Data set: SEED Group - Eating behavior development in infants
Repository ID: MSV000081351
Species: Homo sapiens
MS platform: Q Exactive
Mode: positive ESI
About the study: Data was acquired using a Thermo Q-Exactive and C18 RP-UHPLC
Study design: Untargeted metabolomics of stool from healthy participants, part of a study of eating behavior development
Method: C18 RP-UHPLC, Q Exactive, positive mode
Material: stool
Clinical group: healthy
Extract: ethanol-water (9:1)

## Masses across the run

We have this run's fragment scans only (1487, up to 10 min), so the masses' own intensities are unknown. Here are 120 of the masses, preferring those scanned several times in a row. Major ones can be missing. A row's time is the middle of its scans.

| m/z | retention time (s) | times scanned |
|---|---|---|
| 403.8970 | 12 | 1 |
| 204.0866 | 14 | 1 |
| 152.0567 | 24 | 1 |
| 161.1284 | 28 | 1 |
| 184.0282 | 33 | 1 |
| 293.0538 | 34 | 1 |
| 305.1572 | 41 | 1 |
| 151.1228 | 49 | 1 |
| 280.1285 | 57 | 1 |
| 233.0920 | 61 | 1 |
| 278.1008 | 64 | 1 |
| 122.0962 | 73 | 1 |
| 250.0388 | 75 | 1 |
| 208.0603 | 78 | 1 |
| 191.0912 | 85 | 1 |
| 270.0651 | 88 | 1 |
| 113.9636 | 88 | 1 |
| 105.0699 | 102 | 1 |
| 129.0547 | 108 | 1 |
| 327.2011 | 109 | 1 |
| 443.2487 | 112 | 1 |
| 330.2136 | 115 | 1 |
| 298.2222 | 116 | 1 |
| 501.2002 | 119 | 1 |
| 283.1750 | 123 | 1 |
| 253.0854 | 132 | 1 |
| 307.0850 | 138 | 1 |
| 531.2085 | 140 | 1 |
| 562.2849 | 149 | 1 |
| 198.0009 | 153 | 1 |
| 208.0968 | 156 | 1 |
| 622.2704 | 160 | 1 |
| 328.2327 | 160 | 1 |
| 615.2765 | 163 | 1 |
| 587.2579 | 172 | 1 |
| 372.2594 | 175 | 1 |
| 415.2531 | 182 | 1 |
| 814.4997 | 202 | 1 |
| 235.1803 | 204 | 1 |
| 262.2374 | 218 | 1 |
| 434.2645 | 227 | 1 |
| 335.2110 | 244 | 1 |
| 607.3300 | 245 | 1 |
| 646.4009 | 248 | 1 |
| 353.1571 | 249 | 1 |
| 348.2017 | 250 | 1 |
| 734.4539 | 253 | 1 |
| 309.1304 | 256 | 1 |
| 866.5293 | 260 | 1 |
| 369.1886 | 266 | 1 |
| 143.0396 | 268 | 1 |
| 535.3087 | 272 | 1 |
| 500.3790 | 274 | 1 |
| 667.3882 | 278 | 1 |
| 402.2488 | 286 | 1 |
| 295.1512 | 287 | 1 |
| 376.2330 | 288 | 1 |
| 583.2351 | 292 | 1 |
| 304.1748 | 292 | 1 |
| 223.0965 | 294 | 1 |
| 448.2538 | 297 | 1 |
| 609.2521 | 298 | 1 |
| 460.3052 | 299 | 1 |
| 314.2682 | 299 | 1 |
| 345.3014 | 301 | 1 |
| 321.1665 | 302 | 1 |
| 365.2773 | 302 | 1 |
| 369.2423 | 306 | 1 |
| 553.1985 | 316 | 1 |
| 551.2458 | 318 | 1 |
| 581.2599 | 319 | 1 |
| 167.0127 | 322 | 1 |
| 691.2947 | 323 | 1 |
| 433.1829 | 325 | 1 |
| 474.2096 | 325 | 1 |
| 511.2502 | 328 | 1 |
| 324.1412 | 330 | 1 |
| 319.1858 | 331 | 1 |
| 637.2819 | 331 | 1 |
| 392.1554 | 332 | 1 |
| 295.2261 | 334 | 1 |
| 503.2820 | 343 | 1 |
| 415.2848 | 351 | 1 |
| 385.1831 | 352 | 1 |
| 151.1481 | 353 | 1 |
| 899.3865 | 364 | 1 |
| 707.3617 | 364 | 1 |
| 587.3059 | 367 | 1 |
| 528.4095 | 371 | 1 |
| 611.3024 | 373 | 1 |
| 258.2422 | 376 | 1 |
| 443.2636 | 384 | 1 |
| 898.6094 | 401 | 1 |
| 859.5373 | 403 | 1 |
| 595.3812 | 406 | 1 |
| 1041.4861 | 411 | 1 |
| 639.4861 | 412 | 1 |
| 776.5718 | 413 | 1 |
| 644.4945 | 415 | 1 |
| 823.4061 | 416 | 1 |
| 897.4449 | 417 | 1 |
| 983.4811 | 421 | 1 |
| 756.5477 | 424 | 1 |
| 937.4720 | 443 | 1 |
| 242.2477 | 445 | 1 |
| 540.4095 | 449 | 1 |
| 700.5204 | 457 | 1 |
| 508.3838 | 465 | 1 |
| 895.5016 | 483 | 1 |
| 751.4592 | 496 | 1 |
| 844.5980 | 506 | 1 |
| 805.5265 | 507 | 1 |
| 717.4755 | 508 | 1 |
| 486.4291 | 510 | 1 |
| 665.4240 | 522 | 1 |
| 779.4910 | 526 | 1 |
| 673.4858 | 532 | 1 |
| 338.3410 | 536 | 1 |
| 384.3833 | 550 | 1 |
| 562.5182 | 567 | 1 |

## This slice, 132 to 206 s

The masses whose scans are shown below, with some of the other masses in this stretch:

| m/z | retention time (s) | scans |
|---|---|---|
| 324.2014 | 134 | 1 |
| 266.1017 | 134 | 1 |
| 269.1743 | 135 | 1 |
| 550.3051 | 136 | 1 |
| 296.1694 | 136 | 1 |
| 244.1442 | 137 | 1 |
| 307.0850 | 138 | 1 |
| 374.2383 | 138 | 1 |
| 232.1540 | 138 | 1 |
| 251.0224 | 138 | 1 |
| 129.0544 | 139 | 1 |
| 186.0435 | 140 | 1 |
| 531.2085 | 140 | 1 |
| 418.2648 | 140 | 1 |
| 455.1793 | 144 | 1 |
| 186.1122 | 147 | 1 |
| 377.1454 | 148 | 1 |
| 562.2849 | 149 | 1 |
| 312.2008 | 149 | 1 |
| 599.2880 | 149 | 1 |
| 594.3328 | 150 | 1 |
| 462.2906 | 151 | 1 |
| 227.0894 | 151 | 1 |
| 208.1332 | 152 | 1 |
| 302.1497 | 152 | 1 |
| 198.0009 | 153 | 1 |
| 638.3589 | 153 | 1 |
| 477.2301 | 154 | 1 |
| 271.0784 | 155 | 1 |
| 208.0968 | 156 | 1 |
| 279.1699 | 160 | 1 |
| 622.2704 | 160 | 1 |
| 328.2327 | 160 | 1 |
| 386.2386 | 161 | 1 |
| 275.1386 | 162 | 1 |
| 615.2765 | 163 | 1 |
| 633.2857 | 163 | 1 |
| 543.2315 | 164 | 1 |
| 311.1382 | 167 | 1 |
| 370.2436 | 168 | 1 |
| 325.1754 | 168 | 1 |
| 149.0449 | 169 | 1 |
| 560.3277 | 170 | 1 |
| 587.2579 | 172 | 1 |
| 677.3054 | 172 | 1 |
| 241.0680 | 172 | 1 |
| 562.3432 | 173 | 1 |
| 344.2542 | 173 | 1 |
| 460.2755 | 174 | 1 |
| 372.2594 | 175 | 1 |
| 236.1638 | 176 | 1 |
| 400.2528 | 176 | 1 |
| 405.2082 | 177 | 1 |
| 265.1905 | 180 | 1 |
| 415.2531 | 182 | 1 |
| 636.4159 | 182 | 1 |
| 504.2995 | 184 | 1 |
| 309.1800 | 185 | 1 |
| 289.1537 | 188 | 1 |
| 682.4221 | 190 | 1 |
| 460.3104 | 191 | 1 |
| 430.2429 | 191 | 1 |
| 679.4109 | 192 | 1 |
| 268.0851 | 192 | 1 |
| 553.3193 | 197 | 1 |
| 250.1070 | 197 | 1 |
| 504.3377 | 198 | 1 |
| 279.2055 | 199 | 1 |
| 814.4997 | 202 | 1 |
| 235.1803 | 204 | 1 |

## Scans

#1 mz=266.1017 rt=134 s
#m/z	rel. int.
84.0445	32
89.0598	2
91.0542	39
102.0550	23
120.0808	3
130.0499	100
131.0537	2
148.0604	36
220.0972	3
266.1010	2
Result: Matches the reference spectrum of N-Phenylacetylglutamic acid. Formula C13H15NO5, ion [M+H]+, structure O=C(O)CCC(NC(=O)Cc1ccccc1)C(=O)O. Class: Carboxylic acids and derivatives.
Peaks:
266.1010 C13H16NO5+ precursor
220.0972 C12H14NO3+ (loss of CH2O2)
148.0604 C5H10NO4+ (piece *NC(CCC(=O)O)C(=O)O)
130.0499 C5H8NO3+
102.0550 C4H8NO2+
91.0542 C7H7+ benzyl/tropylium
84.0445 C4H6NO+

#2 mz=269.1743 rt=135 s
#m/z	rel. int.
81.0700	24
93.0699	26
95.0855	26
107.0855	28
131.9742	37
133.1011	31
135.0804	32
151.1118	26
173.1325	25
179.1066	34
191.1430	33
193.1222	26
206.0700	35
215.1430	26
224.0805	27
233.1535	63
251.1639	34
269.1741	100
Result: Ion formula C15H25O4+; adduct and structure open.
Peaks:
269.1741 C15H25O4+ precursor
251.1639 C15H23O3+ (loss of H2O)
233.1535 C15H21O2+ (loss of 2 H2O)
215.1430 C15H19O+ (loss of 3 H2O)
193.1222 C12H17O2+ (loss of C3H8O2)
191.1430 C13H19O+ (loss of C2H6O3)
179.1066 C11H15O2+ (loss of C4H10O2)
173.1325 C13H17+
151.1118 C10H15O+
135.0804 C9H11O+
107.0855 C8H11+
95.0855 C7H11+
93.0699 C7H9+
81.0700 C6H9+

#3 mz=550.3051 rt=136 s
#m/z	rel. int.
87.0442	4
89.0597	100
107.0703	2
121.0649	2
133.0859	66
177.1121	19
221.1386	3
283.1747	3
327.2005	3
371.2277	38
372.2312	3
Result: Likely formula C22H44O14 ([M+NH4]+, ion C22H48NO14+). Likely class: Organooxygen compounds.
Peaks:
371.2277 C16H35O9+
177.1121 C8H17O4+
89.0597 C4H9O2+
Possible structures for C22H44O14 [M+NH4]+ (probability):
OCCOCCOCCOCCOCCOCCOCCOCCOC1OC(CO)C(O)C(O)C1O (in silico): 20%
not listed: 80%

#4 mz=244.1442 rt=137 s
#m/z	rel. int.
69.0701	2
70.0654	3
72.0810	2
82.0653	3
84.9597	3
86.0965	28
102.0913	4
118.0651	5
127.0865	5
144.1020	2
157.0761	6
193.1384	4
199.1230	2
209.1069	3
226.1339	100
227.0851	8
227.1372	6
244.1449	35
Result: Likely formula C14H17N3O ([M+H]+, ion C14H18N3O+).
Peaks:
244.1449 C14H18N3O+ precursor
226.1339 C14H16N3+ (loss of H2O)
157.0761 C10H9N2+ (loss of C4H9NO)
127.0865 C6H11N2O+
118.0651 C8H8N+
86.0965 C5H12N+
Possible structures for C14H17N3O [M+H]+ (probability):
OC(C1=NCCCCN1)c1c[nH]c2ccccc12 (in silico): 13%
not listed: 87%

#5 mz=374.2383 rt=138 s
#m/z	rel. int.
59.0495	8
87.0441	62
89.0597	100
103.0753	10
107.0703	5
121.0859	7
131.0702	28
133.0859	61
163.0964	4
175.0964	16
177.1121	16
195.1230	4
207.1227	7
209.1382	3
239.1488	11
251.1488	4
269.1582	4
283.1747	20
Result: Likely formula C15H32O9 ([M+NH4]+, ion C15H36NO9+). Likely class: Organooxygen compounds.
Peaks:
283.1747 C12H27O7+ (loss of C3H9NO2)
239.1488 C10H23O6+
195.1230 C8H19O5+
177.1121 C8H17O4+
175.0964 C8H15O4+
163.0964 C7H15O4+
131.0702 C6H11O3+
121.0859 C5H13O3+
107.0703 C4H11O3+
103.0753 C5H11O2+
89.0597 C4H9O2+
87.0441 C4H7O2+
59.0495 C3H7O+
Possible structures for C15H32O9 [M+NH4]+ (probability):
OCCOCCOCCOCCOCCOCCOCC(O)CO: 16%
not listed: 84%

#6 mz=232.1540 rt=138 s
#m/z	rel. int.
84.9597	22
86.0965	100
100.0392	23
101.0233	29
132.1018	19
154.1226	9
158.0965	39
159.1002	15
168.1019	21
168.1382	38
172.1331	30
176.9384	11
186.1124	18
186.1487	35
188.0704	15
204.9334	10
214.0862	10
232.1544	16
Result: Ion formula C11H22NO4+; adduct and structure open. Likely class: Carboxylic acids and derivatives.
Peaks:
232.1544 C11H22NO4+ precursor
186.1487 C10H20NO2+ (loss of CH2O2)
186.1124 C9H16NO3+ (loss of C2H6O)
172.1331 C9H18NO2+ (loss of C2H4O2)
168.1382 C10H18NO+ (loss of CH2O2 + H2O)
168.1019 C9H14NO2+
154.1226 C9H16NO+ (loss of C2H6O3)
132.1018 C6H14NO2+
101.0233 C4H5O3+
100.0392 C4H6NO2+
86.0965 C5H12N+

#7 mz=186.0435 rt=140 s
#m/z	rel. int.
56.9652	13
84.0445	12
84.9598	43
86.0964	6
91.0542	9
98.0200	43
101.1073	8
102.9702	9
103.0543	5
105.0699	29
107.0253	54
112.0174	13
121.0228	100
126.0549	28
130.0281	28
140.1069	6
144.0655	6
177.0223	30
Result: Small ions: 84.0445 C4H6NO+. No confident formula. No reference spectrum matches.

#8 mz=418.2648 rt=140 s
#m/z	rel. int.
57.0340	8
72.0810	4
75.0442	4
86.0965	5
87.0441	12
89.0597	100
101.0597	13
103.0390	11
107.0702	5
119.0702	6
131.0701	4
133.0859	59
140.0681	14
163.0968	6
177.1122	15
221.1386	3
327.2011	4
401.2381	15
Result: Likely formula C17H36O10 ([M+NH4]+, ion C17H40NO10+).
Peaks:
401.2381 C17H37O10+ (loss of NH3)
177.1122 C8H17O4+
163.0968 C7H15O4+
131.0701 C6H11O3+
119.0702 C5H11O3+
107.0702 C4H11O3+
103.0390 C4H7O3+
101.0597 C5H9O2+
89.0597 C4H9O2+
87.0441 C4H7O2+
57.0340 C3H5O+

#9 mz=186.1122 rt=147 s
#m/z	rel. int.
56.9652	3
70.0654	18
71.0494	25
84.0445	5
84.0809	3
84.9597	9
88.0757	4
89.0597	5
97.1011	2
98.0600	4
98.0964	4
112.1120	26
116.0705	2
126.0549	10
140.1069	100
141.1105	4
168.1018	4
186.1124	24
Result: Ion formula C9H16NO3+; adduct and structure open.
Peaks:
186.1124 C9H16NO3+ precursor
168.1018 C9H14NO2+ (loss of H2O)
140.1069 C8H14NO+ (loss of CH2O2)
126.0549 C6H8NO2+ (loss of C3H8O)
112.1120 C7H14N+ (loss of C2H2O3)
98.0964 C6H12N+ (loss of C3H4O3)
89.0597 C4H9O2+ (loss of C5H7NO)
84.0445 C4H6NO+
71.0494 C4H7O+
70.0654 C4H8N+

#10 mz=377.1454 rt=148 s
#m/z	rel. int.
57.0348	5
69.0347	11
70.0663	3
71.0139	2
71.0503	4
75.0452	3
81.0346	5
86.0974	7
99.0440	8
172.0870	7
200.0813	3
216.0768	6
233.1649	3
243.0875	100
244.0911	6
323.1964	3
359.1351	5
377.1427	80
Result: C17H20N4O6, seen as [M+H]+. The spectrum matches Riboflavin, Cc1cc2nc3c(O)nc(=O)nc-3n(CC(O)C(O)C(O)CO)c2cc1C (MSI level 2). Class: Pteridines and derivatives.
Peaks:
377.1427 C17H21N4O6+ precursor
359.1351 C17H19N4O5+ (loss of H2O)
216.0768 C11H10N3O2+
200.0813 C11H10N3O+
172.0870 C10H10N3+
99.0440 C5H7O2+

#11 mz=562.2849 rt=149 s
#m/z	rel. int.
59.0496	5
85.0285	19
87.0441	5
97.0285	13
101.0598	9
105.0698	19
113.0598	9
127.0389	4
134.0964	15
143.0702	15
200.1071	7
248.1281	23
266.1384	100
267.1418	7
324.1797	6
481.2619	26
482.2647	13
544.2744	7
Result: Likely formula C26H43NO12 ([M+H]+, ion C26H44NO12+).
Peaks:
544.2744 C26H42NO11+ (loss of H2O)
481.2619 C22H41O11+ (loss of C4H3NO)
324.1797 C17H26NO5+
266.1384 C14H20NO4+
248.1281 C14H18NO3+
200.1071 C13H14NO+
143.0702 C7H11O3+
134.0964 C9H12N+
127.0389 C6H7O3+
113.0598 C6H9O2+
105.0698 C8H9+
101.0598 C5H9O2+
97.0285 C5H5O2+
87.0441 C4H7O2+
85.0285 C4H5O2+
59.0496 C3H7O+

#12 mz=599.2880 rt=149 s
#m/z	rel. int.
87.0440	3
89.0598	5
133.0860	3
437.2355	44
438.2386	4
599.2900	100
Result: Likely formula C24H48O15 ([M+Na]+, ion C24H48NaO15+). Likely class: Organooxygen compounds. Another ion of the same compound would help confirm this.
Peaks:
599.2900 C24H48NaO15+ precursor
437.2355 C18H38NaO10+
89.0598 C4H9O2+
87.0440 C4H7O2+

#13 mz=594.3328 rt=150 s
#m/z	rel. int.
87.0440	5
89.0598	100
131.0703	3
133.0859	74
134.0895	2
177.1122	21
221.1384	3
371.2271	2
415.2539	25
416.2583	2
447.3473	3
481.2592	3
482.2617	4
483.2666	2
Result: Appears at about the same time as scan 12, and together they fit one molecule, C24H48O15, as [M+Na]+ there and [M+NH4]+ here. That would make the ion C24H52NO15+.
Peaks:
415.2539 C18H39O10+
177.1122 C8H17O4+
89.0598 C4H9O2+
87.0440 C4H7O2+
Possible structures for C24H48O15 [M+NH4]+ (probability):
OCCOCCOCCOCCOCCOCCOCCOCCOCCOC1OC(CO)C(O)C(O)C1O (in silico): 21%
not listed: 79%

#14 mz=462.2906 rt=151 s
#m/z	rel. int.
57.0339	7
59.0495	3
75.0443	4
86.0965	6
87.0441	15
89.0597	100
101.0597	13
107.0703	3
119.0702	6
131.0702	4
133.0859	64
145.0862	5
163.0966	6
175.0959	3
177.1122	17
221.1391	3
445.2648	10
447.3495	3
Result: Ion formula C19H44NO11+; adduct and structure open.
Peaks:
445.2648 C19H41O11+ (loss of NH3)
177.1122 C8H17O4+
163.0966 C7H15O4+
145.0862 C7H13O3+
131.0702 C6H11O3+
119.0702 C5H11O3+
101.0597 C5H9O2+
89.0597 C4H9O2+
87.0441 C4H7O2+
75.0443 C3H7O2+
57.0339 C3H5O+

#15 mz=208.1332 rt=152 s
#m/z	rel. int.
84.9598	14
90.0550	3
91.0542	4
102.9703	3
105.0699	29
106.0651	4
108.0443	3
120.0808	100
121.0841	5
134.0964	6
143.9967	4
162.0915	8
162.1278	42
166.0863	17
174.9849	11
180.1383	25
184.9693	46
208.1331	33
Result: Ion formula C12H18NO2+; adduct and structure open.
Peaks:
208.1331 C12H18NO2+ precursor
180.1383 C11H18NO+ (loss of CO)
166.0863 C9H12NO2+ (loss of C3H6)
162.1278 C11H16N+ (loss of CH2O2)
162.0915 C10H12NO+ (loss of C2H6O)
134.0964 C9H12N+ (loss of C3H6O2)
120.0808 C8H10N+ (loss of C4H8O2)
106.0651 C7H8N+
105.0699 C8H9+
91.0542 C7H7+

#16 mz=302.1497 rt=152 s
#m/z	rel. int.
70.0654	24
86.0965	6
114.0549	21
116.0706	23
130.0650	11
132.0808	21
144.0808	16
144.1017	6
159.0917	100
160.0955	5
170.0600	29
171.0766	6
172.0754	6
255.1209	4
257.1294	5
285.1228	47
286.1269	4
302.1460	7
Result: Formula C16H19N3O3, ion [M+H]+. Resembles trp-pro (NC(Cc1c[nH]c2ccccc12)C(=O)N1CCCC1C(=O)O) but not peak for peak; possibly an isomer. Class: Carboxylic acids and derivatives.
Peaks:
285.1228 C16H17N2O3+ (loss of NH3)
257.1294 C15H17N2O2+ (loss of CH3NO)
170.0600 C11H8NO+
159.0917 C10H11N2+
144.0808 C10H10N+
132.0808 C9H10N+

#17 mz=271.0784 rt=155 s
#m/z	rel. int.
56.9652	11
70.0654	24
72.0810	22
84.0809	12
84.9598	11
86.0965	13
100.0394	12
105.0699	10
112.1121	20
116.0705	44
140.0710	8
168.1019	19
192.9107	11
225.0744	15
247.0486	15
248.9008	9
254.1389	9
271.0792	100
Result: Small ions: 116.0705 C5H10NO2+, 105.0699 C8H9+, 100.0394 C4H6NO2+, 84.0809 C5H10N+, 70.0654 C4H8N+. Possible markers: 84.0809 (lysine or pipecolate immonium), 70.0654 (proline immonium). No confident formula. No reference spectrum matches.

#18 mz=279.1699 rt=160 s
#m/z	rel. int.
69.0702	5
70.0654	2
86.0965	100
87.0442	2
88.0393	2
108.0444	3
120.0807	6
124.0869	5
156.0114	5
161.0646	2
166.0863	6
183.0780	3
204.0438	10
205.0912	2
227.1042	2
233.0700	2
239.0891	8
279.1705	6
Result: Likely formula C15H22N2O3 ([M+H]+, ion C15H23N2O3+). Likely class: Carboxylic acids and derivatives.
Peaks:
279.1705 C15H23N2O3+ precursor
166.0863 C9H12NO2+
120.0807 C8H10N+
86.0965 C5H12N+
69.0702 C5H9+
Possible structures for C15H22N2O3 [M+H]+ (probability):
H-Ile-Phe, CCC(C)C(N)C(=O)NC(Cc1ccccc1)C(=O)O: 16%
H-Leu-Phe-OH, CC(C)CC(N)C(=O)NC(Cc1ccccc1)C(=O)O: 12%
not listed: 72%

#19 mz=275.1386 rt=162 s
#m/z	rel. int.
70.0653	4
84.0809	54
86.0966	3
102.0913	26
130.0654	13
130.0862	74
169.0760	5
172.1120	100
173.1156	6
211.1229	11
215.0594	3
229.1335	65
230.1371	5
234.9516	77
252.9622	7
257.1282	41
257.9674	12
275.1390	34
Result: Likely formula C15H18N2O3 ([M+H]+, ion C15H19N2O3+).
Peaks:
275.1390 C15H19N2O3+ precursor
257.1282 C15H17N2O2+ (loss of H2O)
229.1335 C14H17N2O+ (loss of CH2O2)
211.1229 C14H15N2+ (loss of CH2O2 + H2O)
172.1120 C12H14N+
169.0760 C11H9N2+
130.0862 C6H12NO2+
130.0654 C9H8N+
102.0913 C5H12NO+
84.0809 C5H10N+
Possible structures for C15H18N2O3 [M+H]+ (probability):
CC(C)C(NCC(=O)c1c[nH]c2ccccc12)C(=O)O (in silico): 12%
not listed: 88%

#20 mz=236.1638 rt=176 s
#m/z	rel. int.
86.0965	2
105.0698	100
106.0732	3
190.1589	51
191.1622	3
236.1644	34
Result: Tentatively 4-methyl-2-(2-phenylethylamino)pentanoic acid, CC(C)CC(NCCc1ccccc1)C(=O)O or a related isomer (C14H21NO2, [M+H]+).
Peaks:
236.1644 C14H22NO2+ precursor
190.1589 C13H20N+ (loss of CH2O2)
105.0698 C8H9+
Possible structures for C14H21NO2 [M+H]+ (probability):
4-methyl-2-(2-phenylethylamino)pentanoic acid, CC(C)CC(NCCc1ccccc1)C(=O)O: 37%
not listed: 63%

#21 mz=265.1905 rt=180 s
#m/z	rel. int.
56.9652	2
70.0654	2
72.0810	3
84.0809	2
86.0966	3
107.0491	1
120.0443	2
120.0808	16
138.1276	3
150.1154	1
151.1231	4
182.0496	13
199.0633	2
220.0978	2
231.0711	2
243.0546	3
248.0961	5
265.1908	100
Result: Tentative composition C15H25N2O2+. A better scan would help confirm this.
Peaks:
265.1908 C15H25N2O2+ precursor
151.1231 C9H15N2+
138.1276 C9H16N+
120.0808 C8H10N+
120.0443 C7H6NO+
107.0491 C7H7O+
86.0966 C5H12N+
84.0809 C5H10N+
72.0810 C4H10N+
70.0654 C4H8N+

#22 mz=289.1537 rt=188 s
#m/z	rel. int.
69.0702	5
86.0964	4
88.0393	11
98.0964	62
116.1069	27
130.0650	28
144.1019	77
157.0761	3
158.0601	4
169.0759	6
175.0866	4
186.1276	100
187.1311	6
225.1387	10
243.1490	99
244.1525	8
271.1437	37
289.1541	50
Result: Likely formula C16H20N2O3 ([M+H]+, ion C16H21N2O3+).
Peaks:
289.1541 C16H21N2O3+ precursor
271.1437 C16H19N2O2+ (loss of H2O)
243.1490 C15H19N2O+ (loss of CH2O2)
225.1387 C15H17N2+ (loss of CH2O2 + H2O)
186.1276 C13H16N+
169.0759 C11H9N2+
158.0601 C10H8NO+
144.1019 C7H14NO2+
130.0650 C9H8N+
116.1069 C6H14NO+
98.0964 C6H12N+
88.0393 C3H6NO2+
69.0702 C5H9+
Possible structures for C16H20N2O3 [M+H]+ (probability):
CCC(C)C(NCC(=O)c1c[nH]c2ccccc12)C(=O)O (in silico): 15%
not listed: 85%

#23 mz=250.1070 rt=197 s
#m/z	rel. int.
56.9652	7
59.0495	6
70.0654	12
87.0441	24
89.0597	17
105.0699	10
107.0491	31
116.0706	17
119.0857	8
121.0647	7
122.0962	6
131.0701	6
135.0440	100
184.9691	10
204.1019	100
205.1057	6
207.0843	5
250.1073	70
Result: Likely formula C13H15NO4 ([M+H]+, ion C13H16NO4+). Likely class: Carboxylic acids and derivatives.
Peaks:
250.1073 C13H16NO4+ precursor
204.1019 C12H14NO2+ (loss of CH2O2)
135.0440 C8H7O2+
131.0701 C6H11O3+
122.0962 C8H12N+
121.0647 C8H9O+
119.0857 C9H11+
116.0706 C5H10NO2+
107.0491 C7H7O+
105.0699 C8H9+
89.0597 C4H9O2+
87.0441 C4H7O2+
70.0654 C4H8N+
59.0495 C3H7O+
Possible structures for C13H15NO4 [M+H]+ (probability):
1-[(S)-carboxy(phenyl)methyl]pyrrolidine-2-carboxylic acid, O=C(O)C1CCCN1C(C(=O)O)c1ccccc1: 44%
not listed: 56%

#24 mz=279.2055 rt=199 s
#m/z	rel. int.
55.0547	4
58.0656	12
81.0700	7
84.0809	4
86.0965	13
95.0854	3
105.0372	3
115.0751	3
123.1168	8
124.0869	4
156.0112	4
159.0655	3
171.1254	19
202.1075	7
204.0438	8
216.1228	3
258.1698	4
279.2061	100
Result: Small ions: 123.1168 C9H15+, 95.0854 C7H11+, 86.0965 C5H12N+, 84.0809 C5H10N+, 81.0700 C6H9+, 58.0656 C3H8N+, 55.0547 C4H7+. Possible markers: 86.0965 (leucine or isoleucine immonium), 84.0809 (lysine or pipecolate immonium). No confident formula. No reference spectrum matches.

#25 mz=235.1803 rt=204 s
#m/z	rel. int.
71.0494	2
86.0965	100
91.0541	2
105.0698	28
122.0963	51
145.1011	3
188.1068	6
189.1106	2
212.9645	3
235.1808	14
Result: Likely formula C14H22N2O ([M+H]+, ion C14H23N2O+). Likely class: Carboxylic acids and derivatives.
Peaks:
235.1808 C14H23N2O+ precursor
122.0963 C8H12N+
105.0698 C8H9+
86.0965 C5H12N+

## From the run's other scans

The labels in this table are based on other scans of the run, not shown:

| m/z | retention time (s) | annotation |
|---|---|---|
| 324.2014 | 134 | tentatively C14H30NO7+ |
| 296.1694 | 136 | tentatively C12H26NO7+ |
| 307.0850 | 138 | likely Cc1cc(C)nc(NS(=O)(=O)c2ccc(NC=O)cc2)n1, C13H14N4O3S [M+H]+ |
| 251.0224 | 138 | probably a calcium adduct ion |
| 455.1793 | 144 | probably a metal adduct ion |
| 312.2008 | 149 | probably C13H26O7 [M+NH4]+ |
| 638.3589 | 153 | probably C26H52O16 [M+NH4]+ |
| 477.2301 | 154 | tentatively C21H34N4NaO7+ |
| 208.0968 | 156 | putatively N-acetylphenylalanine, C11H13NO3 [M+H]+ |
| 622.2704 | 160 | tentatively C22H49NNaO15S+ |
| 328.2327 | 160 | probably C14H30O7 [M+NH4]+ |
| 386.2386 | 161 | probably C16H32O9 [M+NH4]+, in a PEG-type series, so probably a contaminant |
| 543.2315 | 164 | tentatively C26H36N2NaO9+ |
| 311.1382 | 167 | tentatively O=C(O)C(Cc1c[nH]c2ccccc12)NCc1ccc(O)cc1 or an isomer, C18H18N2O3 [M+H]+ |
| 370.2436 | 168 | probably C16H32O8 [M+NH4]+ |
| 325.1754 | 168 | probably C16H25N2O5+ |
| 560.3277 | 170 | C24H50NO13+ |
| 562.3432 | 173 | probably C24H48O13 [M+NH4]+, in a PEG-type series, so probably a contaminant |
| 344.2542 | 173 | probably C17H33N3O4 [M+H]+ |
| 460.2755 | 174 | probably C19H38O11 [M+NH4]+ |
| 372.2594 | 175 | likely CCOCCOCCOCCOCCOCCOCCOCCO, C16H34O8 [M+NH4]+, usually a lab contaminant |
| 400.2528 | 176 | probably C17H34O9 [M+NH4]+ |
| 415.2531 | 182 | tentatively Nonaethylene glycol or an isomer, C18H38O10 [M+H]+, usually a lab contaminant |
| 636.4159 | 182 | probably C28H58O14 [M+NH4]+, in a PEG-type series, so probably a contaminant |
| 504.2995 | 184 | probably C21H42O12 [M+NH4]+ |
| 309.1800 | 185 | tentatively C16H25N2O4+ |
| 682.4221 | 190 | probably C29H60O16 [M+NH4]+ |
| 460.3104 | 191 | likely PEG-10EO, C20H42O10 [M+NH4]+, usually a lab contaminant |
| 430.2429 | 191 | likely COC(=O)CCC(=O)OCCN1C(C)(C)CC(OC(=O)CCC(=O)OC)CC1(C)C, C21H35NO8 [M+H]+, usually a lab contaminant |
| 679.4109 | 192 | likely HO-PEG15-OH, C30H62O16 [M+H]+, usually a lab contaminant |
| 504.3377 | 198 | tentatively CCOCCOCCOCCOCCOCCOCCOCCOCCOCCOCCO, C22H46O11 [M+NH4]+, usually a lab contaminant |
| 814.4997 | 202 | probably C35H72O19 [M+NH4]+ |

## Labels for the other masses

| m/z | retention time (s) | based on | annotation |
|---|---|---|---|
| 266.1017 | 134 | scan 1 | putatively N-Phenylacetylglutamic acid, C13H15NO5 [M+H]+ |
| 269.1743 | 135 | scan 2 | C15H25O4+ |
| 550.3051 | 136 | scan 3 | probably C22H44O14 [M+NH4]+ |
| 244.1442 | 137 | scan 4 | probably C14H17N3O [M+H]+ |
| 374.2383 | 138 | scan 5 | probably C15H32O9 [M+NH4]+ |
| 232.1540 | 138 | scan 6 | C11H22NO4+ |
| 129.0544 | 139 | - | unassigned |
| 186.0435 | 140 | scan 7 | unassigned |
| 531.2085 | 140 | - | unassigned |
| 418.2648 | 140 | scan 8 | probably C17H36O10 [M+NH4]+ |
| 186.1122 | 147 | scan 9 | C9H16NO3+ |
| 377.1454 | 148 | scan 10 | putatively Riboflavin, C17H20N4O6 [M+H]+ |
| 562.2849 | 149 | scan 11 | probably C26H43NO12 [M+H]+ |
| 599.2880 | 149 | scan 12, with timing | probably [M+Na]+ of the molecule that gives 594.3328 (C24H48O15) |
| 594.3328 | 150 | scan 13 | probably C24H48O15 [M+NH4]+ |
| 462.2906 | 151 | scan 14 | C19H44NO11+ |
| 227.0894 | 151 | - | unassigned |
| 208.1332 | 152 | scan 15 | C12H18NO2+ |
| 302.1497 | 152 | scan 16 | tentatively trp-pro or an isomer, C16H19N3O3 [M+H]+ |
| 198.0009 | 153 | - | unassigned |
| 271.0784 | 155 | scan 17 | unassigned |
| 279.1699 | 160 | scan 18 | probably C15H22N2O3 [M+H]+ |
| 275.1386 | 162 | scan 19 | probably C15H18N2O3 [M+H]+ |
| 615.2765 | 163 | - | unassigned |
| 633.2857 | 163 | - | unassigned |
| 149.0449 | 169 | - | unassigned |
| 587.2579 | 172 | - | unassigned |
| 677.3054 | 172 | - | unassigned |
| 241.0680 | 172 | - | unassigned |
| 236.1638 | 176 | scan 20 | tentatively 4-methyl-2-(2-phenylethylamino)pentanoic acid or an isomer, C14H21NO2 [M+H]+ |
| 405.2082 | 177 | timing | probably [M+Na]+ of the molecule that gives 400.2528 (C17H34O9) |
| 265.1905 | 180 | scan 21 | tentatively C15H25N2O2+ |
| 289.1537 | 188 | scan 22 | probably C16H20N2O3 [M+H]+ |
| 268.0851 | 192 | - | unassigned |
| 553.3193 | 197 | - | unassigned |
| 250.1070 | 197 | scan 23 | probably C13H15NO4 [M+H]+ |
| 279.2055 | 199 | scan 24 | unassigned |
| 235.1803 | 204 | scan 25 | probably C14H22N2O [M+H]+ |

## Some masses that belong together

- At 150 s, 2 masses probably come from one molecule, C24H48O15: 594.3328 [M+NH4]+ and 599.2880 [M+Na]+.
- At 176 s, 2 masses probably come from one molecule, C17H34O9: 400.2528 [M+NH4]+ and 405.2082 [M+Na]+.